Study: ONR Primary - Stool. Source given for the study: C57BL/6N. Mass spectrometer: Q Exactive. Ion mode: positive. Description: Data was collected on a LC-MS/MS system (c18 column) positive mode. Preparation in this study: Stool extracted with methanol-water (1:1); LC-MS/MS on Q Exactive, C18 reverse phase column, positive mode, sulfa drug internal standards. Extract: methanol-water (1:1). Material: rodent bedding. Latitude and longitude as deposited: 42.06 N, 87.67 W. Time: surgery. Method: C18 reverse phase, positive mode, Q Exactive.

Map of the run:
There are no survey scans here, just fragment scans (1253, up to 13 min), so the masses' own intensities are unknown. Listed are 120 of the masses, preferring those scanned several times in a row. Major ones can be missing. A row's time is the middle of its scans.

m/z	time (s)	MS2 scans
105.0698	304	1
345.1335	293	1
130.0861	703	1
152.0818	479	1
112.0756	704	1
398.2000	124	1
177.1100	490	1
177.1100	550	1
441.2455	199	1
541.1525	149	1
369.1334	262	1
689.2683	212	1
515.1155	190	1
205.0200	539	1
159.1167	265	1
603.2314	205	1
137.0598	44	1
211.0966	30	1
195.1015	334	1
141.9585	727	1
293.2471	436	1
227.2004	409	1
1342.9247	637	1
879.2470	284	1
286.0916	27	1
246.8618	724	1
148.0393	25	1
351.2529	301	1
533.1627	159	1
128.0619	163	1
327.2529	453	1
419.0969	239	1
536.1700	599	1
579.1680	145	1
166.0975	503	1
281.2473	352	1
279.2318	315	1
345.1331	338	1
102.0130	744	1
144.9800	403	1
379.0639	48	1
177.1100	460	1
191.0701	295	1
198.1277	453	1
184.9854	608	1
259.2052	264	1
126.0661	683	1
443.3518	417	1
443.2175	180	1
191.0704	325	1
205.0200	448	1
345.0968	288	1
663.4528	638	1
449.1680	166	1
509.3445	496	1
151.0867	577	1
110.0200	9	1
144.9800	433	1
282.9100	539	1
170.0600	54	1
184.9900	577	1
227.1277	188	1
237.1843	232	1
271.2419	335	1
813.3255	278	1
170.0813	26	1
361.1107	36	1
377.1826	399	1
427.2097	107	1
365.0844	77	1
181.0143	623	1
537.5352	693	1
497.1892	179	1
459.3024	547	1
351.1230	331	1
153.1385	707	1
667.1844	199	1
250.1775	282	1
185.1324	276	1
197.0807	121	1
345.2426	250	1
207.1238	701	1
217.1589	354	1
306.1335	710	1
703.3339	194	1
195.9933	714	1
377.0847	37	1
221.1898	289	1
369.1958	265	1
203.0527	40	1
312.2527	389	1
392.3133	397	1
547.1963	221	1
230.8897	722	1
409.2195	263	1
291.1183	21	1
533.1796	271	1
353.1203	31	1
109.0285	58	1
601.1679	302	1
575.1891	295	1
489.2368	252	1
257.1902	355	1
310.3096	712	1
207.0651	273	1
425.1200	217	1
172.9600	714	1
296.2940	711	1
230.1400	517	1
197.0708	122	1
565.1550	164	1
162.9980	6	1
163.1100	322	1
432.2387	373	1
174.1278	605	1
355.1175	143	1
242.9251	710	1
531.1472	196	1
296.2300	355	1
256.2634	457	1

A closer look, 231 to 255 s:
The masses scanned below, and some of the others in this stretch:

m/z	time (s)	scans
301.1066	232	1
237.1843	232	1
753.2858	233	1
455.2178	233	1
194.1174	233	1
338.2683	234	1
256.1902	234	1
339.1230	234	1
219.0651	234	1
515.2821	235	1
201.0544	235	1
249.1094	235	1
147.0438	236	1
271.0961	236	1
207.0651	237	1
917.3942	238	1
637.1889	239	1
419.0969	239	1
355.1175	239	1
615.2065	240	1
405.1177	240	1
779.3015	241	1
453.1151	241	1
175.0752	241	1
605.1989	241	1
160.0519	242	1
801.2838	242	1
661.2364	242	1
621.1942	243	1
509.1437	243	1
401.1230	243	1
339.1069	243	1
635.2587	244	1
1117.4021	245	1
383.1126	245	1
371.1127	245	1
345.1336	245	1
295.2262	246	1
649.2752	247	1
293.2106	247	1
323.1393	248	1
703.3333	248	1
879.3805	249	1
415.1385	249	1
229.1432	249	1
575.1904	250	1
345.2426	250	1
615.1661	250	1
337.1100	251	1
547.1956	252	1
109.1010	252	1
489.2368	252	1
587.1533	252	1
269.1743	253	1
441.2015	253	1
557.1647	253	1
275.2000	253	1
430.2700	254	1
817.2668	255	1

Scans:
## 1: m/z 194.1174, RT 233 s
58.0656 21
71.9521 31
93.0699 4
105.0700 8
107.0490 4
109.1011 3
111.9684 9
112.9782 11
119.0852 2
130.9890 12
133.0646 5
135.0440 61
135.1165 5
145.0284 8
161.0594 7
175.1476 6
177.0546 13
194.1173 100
Ion C11H16NO2+, likely [M]+ of C11H16NO2; structure open.

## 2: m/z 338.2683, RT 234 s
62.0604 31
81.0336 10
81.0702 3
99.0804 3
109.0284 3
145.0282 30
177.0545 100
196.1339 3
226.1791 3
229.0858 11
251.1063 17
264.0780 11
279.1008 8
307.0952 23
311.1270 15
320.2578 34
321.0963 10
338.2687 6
The ion is C20H36NO3+.

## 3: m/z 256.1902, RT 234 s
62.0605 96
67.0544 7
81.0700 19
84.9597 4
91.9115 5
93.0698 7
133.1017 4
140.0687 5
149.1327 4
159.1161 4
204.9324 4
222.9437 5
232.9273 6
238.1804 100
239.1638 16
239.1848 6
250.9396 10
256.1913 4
A weak lead: NAE 12:2;O, C14H25NO3, [M+H]+.
Peaks: 62.0605 = C2H8NO+ loss of C12H18O2; 67.0544 = C5H7+ loss of C9H19NO3; 81.0700 = C6H9+ loss of C8H17NO3; 93.0698 = C7H9+ loss of C7H17NO3; 149.1327 = C11H17+ loss of C3H9NO3; 159.1161 = C12H15+; 238.1804 = C14H24NO2+ loss of H2O; 239.1638 = C14H23O3+ loss of NH3; 256.1913 = precursor

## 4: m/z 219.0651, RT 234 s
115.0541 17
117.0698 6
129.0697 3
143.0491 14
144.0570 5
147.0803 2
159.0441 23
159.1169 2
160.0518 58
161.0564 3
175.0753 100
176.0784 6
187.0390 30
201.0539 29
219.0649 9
The ion is C12H11O4+.
Peaks: 115.0541 = C9H7+ loss of C3H4O4; 117.0698 = C9H9+ loss of C3H2O4; 143.0491 = C10H7O+ loss of C2H4O3; 159.0441 = C10H7O2+ loss of C2H4O2; 160.0518 = C10H8O2+•; 175.0753 = C11H11O2+ loss of CO2; 187.0390 = C11H7O3+ loss of CH4O; 201.0539 = C12H9O3+ loss of H2O; 219.0649 = precursor

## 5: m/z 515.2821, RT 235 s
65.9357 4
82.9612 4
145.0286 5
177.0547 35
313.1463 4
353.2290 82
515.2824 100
Best ion formula, uncertain: C24H44NaO10+. This scan alone may not settle the call.
Peaks: 145.0286 = C9H5O2+; 177.0547 = C10H9O3+; 353.2290 = C18H34NaO5+ loss of C6H10O5; 515.2824 = precursor

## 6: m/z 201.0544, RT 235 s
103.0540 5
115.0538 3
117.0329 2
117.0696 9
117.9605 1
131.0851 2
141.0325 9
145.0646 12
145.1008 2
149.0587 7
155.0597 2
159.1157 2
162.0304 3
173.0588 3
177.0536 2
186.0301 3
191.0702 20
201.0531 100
The ion is C12H9O3+.
Candidates for C12H12O5 [M+H-2H2O]+, with the chance of each: O-acetylferulic acid, COc1cc(C=CC(=O)O)ccc1OC(C)=O: 23%; something else: 77%
Peaks: 103.0540 = C8H7+ loss of C4H2O3; 115.0538 = C9H7+ loss of C3H2O3; 117.0329 = C8H5O+ loss of C4H4O2; 117.0696 = C9H9+ loss of C3O3; 145.0646 = C10H9O+ loss of C2O2; 162.0304 = C9H6O3+•; 173.0588 = C11H9O2+ loss of CO; 201.0531 = precursor

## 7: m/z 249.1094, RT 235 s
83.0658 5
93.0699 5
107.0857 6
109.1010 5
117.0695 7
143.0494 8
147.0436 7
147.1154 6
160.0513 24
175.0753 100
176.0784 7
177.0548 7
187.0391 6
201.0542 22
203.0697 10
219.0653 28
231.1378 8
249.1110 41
Ion C12H18NaO4+, likely [M+Na]+ of C12H18O4; structure open.
Peaks: 93.0699 = C7H9+ loss of C5H9NaO4; 107.0857 = C8H11+ loss of C4H7NaO4; 109.1010 = C8H13+ loss of C4H5NaO4; 117.0695 = C9H9+; 143.0494 = C10H7O+; 147.0436 = C9H7O2+; 175.0753 = C11H11O2+; 249.1110 = precursor

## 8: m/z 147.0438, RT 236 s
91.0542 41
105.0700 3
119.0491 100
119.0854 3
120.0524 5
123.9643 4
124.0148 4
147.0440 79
The ion is C9H7O2+. Possibly formed in the source.
Peaks: 91.0542 = C7H7+ loss of C2O2; 119.0491 = C8H7O+ loss of CO; 147.0440 = precursor

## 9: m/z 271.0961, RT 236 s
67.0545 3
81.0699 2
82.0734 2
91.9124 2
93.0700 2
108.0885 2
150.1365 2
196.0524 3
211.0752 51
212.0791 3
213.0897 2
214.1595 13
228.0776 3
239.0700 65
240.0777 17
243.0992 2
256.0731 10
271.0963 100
Ion C16H15O4+, likely [M+H]+ of C16H14O4; structure open.
Candidates for C16H14O4 [M+H]+, with the chance of each: COc1cc(O)c2c(ccc3cc(OC)c(O)cc32)c1 (in silico): 7%; 3,5-dimethoxy-2,7-phenanthrenediol, COc1cc2c(ccc3cc(O)cc(OC)c32)cc1O: 6%; COc1cc(O)c2c(ccc3cc(O)c(OC)cc32)c1 (in silico): 3%; something else: 84%
Peaks: 211.0752 = C14H11O2+ loss of C2H4O2; 239.0700 = C15H11O3+ loss of CH4O; 240.0777 = C15H12O3+•; 256.0731 = C15H12O4+•; 271.0963 = precursor

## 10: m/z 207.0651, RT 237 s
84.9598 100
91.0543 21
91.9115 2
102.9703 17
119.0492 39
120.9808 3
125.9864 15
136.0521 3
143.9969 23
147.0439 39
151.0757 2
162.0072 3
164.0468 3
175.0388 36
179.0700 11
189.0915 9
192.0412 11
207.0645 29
Likely Sinapic acid, COc1cc(C=CC(=O)O)cc(OC)c1O (C11H12O5, [M+H-H2O]+).
Candidates for C11H12O5 [M+H-H2O]+, with the chance of each: Sinapic acid, COc1cc(C=CC(=O)O)cc(OC)c1O: 83%; something else: 17%
Peaks: 91.0543 = C7H7+ benzyl/tropylium; 119.0492 = C8H7O+ loss of C3H4O3; 147.0439 = C9H7O2+ coumaroyl acylium; 175.0388 = C10H7O3+ loss of CH4O; 179.0700 = C10H11O3+ loss of CO; 192.0412 = C10H8O4+•; 207.0645 = precursor

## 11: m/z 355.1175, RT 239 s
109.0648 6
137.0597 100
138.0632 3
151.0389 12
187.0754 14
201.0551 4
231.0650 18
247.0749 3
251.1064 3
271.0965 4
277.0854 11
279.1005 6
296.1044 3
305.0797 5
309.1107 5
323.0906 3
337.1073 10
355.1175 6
The ion is C20H19O6+.
Peaks: 109.0648 = C7H9O+; 137.0597 = C8H9O2+; 151.0389 = C8H7O3+; 187.0754 = C12H11O2+ loss of C8H8O4; 231.0650 = C13H11O4+ loss of C7H8O2; 271.0965 = C16H15O4+ loss of C4H4O2; 277.0854 = C18H13O3+ loss of C2H6O3; 305.0797 = C19H13O4+; 337.1073 = C20H17O5+ loss of H2O; 355.1175 = precursor

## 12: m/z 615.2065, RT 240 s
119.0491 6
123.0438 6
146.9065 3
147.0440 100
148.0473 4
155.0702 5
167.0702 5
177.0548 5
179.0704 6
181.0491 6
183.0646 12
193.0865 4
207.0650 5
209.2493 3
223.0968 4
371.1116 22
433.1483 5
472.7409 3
Best ion formula, uncertain: C31H35O13+.
Peaks: 119.0491 = C8H7O+; 123.0438 = C7H7O2+; 147.0440 = C9H7O2+; 155.0702 = C8H11O3+; 167.0702 = C9H11O3+; 177.0548 = C10H9O3+; 179.0704 = C10H11O3+; 181.0491 = C9H9O4+; 183.0646 = C9H11O4+; 193.0865 = C11H13O3+; 207.0650 = C11H11O4+; 223.0968 = C12H15O4+; 371.1116 = C20H19O7+; 433.1483 = C22H25O9+ loss of C9H10O4

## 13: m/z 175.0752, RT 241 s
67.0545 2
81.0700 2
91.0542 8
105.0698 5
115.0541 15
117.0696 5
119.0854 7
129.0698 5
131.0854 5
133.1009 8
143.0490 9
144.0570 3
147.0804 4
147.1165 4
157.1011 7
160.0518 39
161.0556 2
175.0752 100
The ion is C11H11O2+.
Peaks: 67.0545 = C5H7+ loss of C6H4O2; 91.0542 = C7H7+ loss of C4H4O2; 105.0698 = C8H9+ loss of C3H2O2; 115.0541 = C9H7+ loss of C2H4O2; 117.0696 = C9H9+ loss of C2H2O2; 119.0854 = C9H11+ loss of C2O2; 129.0698 = C10H9+ loss of CH2O2; 131.0854 = C10H11+ loss of CO2; 143.0490 = C10H7O+ loss of CH4O; 147.0804 = C10H11O+ loss of CO; 160.0518 = C10H8O2+•; 175.0752 = precursor

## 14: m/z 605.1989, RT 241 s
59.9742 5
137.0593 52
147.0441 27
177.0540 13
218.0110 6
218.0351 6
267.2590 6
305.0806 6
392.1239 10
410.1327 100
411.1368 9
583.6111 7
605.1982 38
Ion C31H34NaO11+, likely [M+Na]+ of C31H34O11; structure open.
Peaks: 137.0593 = C8H9O2+; 147.0441 = C9H7O2+; 177.0540 = C10H9O3+; 305.0806 = C19H13O4+; 392.1239 = C21H21NaO6+•; 410.1327 = C21H23NaO7+•; 605.1982 = precursor

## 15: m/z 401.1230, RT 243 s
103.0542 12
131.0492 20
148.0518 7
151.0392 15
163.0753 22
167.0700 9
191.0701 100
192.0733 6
Ion C21H21O8+, likely [M+H]+ of C21H20O8; structure open.
Peaks: 103.0542 = C8H7+; 131.0492 = C9H7O+; 151.0392 = C8H7O3+; 163.0753 = C10H11O2+; 167.0700 = C9H11O3+; 191.0701 = C11H11O3+

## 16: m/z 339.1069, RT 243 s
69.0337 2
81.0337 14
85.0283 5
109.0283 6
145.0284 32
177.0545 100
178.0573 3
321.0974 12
The ion is C16H19O8+.
Peaks: 81.0337 = C5H5O+; 85.0283 = C4H5O2+; 109.0283 = C6H5O2+; 145.0284 = C9H5O2+ loss of C7H14O6; 177.0545 = C10H9O3+ loss of C6H10O5; 321.0974 = C16H17O7+ loss of H2O

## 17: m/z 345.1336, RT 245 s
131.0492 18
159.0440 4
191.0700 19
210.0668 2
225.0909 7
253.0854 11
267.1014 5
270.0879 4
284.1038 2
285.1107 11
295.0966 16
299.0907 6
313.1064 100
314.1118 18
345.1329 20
The ion is C19H21O6+.
Peaks: 131.0492 = C9H7O+; 191.0700 = C11H11O3+ loss of C8H10O3; 225.0909 = C15H13O2+ loss of C4H8O4; 253.0854 = C16H13O3+ loss of C3H8O3; 267.1014 = C17H15O3+ loss of C2H6O3; 295.0966 = C18H15O4+; 299.0907 = C17H15O5+ loss of C2H6O; 313.1064 = C18H17O5+ loss of CH4O; 345.1329 = precursor

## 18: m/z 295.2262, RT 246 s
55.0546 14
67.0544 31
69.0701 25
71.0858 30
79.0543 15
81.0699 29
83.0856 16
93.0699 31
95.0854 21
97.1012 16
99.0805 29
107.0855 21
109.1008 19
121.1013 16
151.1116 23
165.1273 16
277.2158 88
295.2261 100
Ion C18H31O3+, likely [M+H]+ of C18H30O3; structure open.
Peaks: 55.0546 = C4H7+; 67.0544 = C5H7+; 69.0701 = C5H9+; 71.0858 = C5H11+; 79.0543 = C6H7+; 81.0699 = C6H9+; 83.0856 = C6H11+; 93.0699 = C7H9+; 95.0854 = C7H11+; 97.1012 = C7H13+ loss of C11H18O3; 99.0805 = C6H11O+ loss of C12H20O2; 107.0855 = C8H11+ loss of C10H20O3; 109.1008 = C8H13+ loss of C10H18O3; 121.1013 = C9H13+ loss of C9H18O3; 151.1116 = C10H15O+ loss of C8H16O2; 165.1273 = C11H17O+ loss of C7H14O2; 277.2158 = C18H29O2+ loss of H2O; 295.2261 = precursor

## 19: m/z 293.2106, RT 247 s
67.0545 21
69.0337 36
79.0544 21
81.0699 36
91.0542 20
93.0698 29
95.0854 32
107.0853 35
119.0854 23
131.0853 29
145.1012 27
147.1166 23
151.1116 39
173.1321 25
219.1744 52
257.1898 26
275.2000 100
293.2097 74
The ion is C18H29O3+.
Peaks: 67.0545 = C5H7+; 69.0337 = C4H5O+; 79.0544 = C6H7+; 81.0699 = C6H9+; 91.0542 = C7H7+; 93.0698 = C7H9+; 95.0854 = C7H11+ loss of C11H18O3; 107.0853 = C8H11+ loss of C10H18O3; 119.0854 = C9H11+ loss of C9H18O3; 131.0853 = C10H11+ loss of C8H18O3; 145.1012 = C11H13+ loss of C7H16O3; 147.1166 = C11H15+ loss of C7H14O3; 151.1116 = C10H15O+ loss of C8H14O2; 173.1321 = C13H17+ loss of C5H12O3; 219.1744 = C15H23O+ loss of C3H6O2; 257.1898 = C18H25O+ loss of 2 H2O; 275.2000 = C18H27O2+ loss of H2O; 293.2097 = precursor

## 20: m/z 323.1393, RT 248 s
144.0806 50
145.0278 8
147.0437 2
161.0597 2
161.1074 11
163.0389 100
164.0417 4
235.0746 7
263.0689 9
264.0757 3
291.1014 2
Ion C19H19N2O3+, likely [M+H]+ of C19H18N2O3; structure open. Likely class: Indoles and derivatives.
Candidates for C19H18N2O3 [M+H]+, with the chance of each: O=C(C=Cc1ccc(O)c(O)c1)NCCc1c[nH]c2ccccc12: 24%; O=C(C=Cc1ccc(O)c(O)c1)NCCc1cc2ccccc2[nH]1: 8%; something else: 68%
Peaks: 144.0806 = C10H10N+ loss of C9H9NO3; 145.0278 = C9H5O2+ loss of C10H14N2O; 161.1074 = C10H13N2+ loss of C9H6O3; 163.0389 = C9H7O3+ loss of C10H12N2; 235.0746 = C16H11O2+ loss of C3H8N2O

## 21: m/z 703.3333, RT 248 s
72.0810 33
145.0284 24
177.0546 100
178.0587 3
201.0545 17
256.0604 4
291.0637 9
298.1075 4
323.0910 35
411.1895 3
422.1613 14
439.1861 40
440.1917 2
Ion C38H47N4O9+, likely [M+H]+ of C38H46N4O9; structure open.
Peaks: 72.0810 = C4H10N+; 145.0284 = C9H5O2+; 177.0546 = C10H9O3+; 201.0545 = C12H9O3+; 256.0604 = C14H10NO4+; 323.0910 = C19H15O5+; 422.1613 = C27H22N2O3+•; 439.1861 = C24H27N2O6+

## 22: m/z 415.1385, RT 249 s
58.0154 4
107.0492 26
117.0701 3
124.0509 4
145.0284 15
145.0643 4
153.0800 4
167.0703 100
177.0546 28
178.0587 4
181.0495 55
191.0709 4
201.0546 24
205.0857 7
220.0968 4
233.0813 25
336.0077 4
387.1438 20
The ion is C22H23O8+.
Candidates for C22H22O8 [M+H]+, with the chance of each: COc1cc(C=C(C=O)C(C=O)=Cc2cc(OC)c(O)c(OC)c2)cc(OC)c1O: 25%; something else: 75%
Peaks: 107.0492 = C7H7O+; 145.0284 = C9H5O2+; 145.0643 = C10H9O+; 167.0703 = C9H11O3+; 177.0546 = C10H9O3+; 181.0495 = C9H9O4+; 201.0546 = C12H9O3+; 205.0857 = C12H13O3+; 233.0813 = C13H13O4+ loss of C9H10O4; 387.1438 = C21H23O7+ loss of CO

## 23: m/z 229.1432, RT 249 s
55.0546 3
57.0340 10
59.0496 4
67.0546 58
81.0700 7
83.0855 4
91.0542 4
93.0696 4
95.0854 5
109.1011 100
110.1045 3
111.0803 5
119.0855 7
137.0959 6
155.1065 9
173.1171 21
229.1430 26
Ion C12H21O4+, likely [M+H]+ of C12H20O4; structure open.
Peaks: 57.0340 = C3H5O+ loss of C9H16O3; 67.0546 = C5H7+ loss of C7H14O4; 81.0700 = C6H9+ loss of C6H12O4; 83.0855 = C6H11+ loss of C6H10O4; 91.0542 = C7H7+; 93.0696 = C7H9+ loss of C5H12O4; 95.0854 = C7H11+ loss of C5H10O4; 109.1011 = C8H13+ loss of C4H8O4; 111.0803 = C7H11O+ loss of C5H10O3; 119.0855 = C9H11+; 137.0959 = C9H13O+ loss of C3H8O3; 155.1065 = C9H15O2+ loss of C3H6O2; 173.1171 = C9H17O3+ loss of C3H4O; 229.1430 = precursor

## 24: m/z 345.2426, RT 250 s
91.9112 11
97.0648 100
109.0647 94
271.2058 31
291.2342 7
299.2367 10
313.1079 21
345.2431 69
The ion is C22H33O3+.
Peaks: 97.0648 = C6H9O+; 109.0647 = C7H9O+; 271.2058 = C19H27O+ loss of C3H6O2; 299.2367 = C21H31O+ loss of CH2O2; 345.2431 = precursor

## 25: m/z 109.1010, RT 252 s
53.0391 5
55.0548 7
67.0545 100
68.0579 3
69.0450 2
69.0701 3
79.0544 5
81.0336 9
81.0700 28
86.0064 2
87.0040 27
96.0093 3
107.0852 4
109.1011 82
The ion is C8H13+.
Peaks: 53.0391 = C4H5+ loss of C4H8; 55.0548 = C4H7+ loss of C4H6; 67.0545 = C5H7+ loss of C3H6; 79.0544 = C6H7+ loss of C2H6; 81.0700 = C6H9+ loss of C2H4; 109.1011 = precursor

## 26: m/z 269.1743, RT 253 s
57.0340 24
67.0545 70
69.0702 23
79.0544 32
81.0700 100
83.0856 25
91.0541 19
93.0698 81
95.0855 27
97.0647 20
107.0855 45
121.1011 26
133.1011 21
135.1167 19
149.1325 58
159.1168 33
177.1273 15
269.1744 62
The ion is C15H25O4+.
Peaks: 57.0340 = C3H5O+; 67.0545 = C5H7+; 69.0702 = C5H9+; 79.0544 = C6H7+ loss of C9H18O4; 81.0700 = C6H9+ loss of C9H16O4; 83.0856 = C6H11+ loss of C9H14O4; 91.0541 = C7H7+ loss of C8H18O4; 93.0698 = C7H9+ loss of C8H16O4; 95.0855 = C7H11+ loss of C8H14O4; 97.0647 = C6H9O+ loss of C9H16O3; 107.0855 = C8H11+ loss of C7H14O4; 121.1011 = C9H13+ loss of C6H12O4; 133.1011 = C10H13+ loss of C5H12O4; 135.1167 = C10H15+ loss of C5H10O4; 149.1325 = C11H17+ loss of C4H8O4; 159.1168 = C12H15+; 177.1273 = C12H17O+ loss of C3H8O3; 269.1744 = precursor

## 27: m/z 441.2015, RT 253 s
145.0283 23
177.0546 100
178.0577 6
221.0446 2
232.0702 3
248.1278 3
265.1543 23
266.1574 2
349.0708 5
Tentative: Diferuloyl putrescine (C24H28N2O6, [M+H]+), COc1cc(C=CC(=O)NCCCCNC(=O)C=Cc2ccc(O)c(OC)c2)ccc1O, or a close isomer.
Peaks: 145.0283 = C9H5O2+; 177.0546 = C10H9O3+; 248.1278 = C14H18NO3+ loss of C10H11NO3; 265.1543 = C14H21N2O3+ loss of C10H8O3

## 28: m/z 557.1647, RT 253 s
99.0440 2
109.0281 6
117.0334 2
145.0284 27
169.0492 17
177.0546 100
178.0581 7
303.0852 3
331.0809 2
The ion is C28H29O12+.
Peaks: 109.0281 = C6H5O2+; 145.0284 = C9H5O2+; 169.0492 = C8H9O4+; 177.0546 = C10H9O3+

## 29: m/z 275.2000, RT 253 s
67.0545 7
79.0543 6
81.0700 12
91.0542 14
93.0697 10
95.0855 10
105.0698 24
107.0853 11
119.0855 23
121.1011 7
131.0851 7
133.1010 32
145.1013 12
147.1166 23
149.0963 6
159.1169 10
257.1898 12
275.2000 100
The ion is C18H27O2+.
Peaks: 67.0545 = C5H7+; 79.0543 = C6H7+ loss of C12H20O2; 81.0700 = C6H9+ loss of C12H18O2; 91.0542 = C7H7+ loss of C11H20O2; 93.0697 = C7H9+ loss of C11H18O2; 95.0855 = C7H11+ loss of C11H16O2; 105.0698 = C8H9+ loss of C10H18O2; 107.0853 = C8H11+ loss of C10H16O2; 119.0855 = C9H11+ loss of C9H16O2; 121.1011 = C9H13+ loss of C9H14O2; 131.0851 = C10H11+ loss of C8H16O2; 133.1010 = C10H13+ loss of C8H14O2; 145.1013 = C11H13+ loss of C7H14O2; 147.1166 = C11H15+ loss of C7H12O2; 149.0963 = C10H13O+ loss of C8H14O; 159.1169 = C12H15+ loss of C6H12O2; 257.1898 = C18H25O+ loss of H2O; 275.2000 = precursor

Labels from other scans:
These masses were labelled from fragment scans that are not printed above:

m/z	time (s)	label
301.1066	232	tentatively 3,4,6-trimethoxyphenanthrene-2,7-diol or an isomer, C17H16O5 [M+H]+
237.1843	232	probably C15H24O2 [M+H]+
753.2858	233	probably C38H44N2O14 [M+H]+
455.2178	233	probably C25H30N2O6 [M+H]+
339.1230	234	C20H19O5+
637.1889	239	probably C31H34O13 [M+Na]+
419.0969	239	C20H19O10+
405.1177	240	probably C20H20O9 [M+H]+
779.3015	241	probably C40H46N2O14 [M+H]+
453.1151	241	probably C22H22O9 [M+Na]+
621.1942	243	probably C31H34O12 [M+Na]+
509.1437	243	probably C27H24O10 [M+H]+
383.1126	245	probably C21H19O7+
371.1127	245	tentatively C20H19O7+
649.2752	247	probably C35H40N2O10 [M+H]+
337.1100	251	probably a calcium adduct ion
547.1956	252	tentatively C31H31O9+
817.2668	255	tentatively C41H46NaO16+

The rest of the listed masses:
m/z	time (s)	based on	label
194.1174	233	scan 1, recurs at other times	probably C11H16NO2 [M]+ (perhaps background, or a peak's tail)
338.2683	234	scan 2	probably C20H36NO3+
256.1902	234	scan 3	tentatively NAE 12:2;O, C14H25NO3 [M+H]+
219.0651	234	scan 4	C12H11O4+
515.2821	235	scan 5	tentatively C24H44NaO10+
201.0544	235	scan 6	C12H9O3+
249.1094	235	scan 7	probably C12H18O4 [M+Na]+
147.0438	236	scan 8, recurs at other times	C9H7O2+ (perhaps background, or a peak's tail)
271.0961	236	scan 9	probably C16H14O4 [M+H]+
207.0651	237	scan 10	likely Sinapic acid, C11H12O5 [M+H-H2O]+
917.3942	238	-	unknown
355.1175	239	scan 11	C20H19O6+
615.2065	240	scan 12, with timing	probably [M+H]+ of the molecule that gives 637.1889 (C31H34O13)
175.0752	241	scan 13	C11H11O2+
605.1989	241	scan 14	probably C31H34O11 [M+Na]+
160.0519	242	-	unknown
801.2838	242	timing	probably [M+Na]+ of the molecule that gives 779.3015 (C40H46N2O14)
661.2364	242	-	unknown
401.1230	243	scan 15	probably C21H20O8 [M+H]+
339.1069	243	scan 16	C16H19O8+
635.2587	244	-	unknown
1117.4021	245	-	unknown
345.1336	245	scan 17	C19H21O6+
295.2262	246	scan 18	probably C18H30O3 [M+H]+
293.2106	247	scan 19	C18H29O3+
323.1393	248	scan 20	probably C19H18N2O3 [M+H]+
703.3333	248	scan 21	probably C38H46N4O9 [M+H]+
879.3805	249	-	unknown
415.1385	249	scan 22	C22H23O8+
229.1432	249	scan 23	probably C12H20O4 [M+H]+
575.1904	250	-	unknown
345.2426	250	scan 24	C22H33O3+
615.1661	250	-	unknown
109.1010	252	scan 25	C8H13+
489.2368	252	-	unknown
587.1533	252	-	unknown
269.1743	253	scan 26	C15H25O4+
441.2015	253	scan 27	tentatively Diferuloyl putrescine or an isomer, C24H28N2O6 [M+H]+
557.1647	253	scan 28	C28H29O12+
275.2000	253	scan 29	C18H27O2+
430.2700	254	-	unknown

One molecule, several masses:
- At 239 s, 2 masses probably come from one molecule, C31H34O13: 637.1889 [M+Na]+ and 615.2065 [M+H]+.
- At 241 s, 2 masses probably come from one molecule, C40H46N2O14: 779.3015 [M+H]+ and 801.2838 [M+Na]+.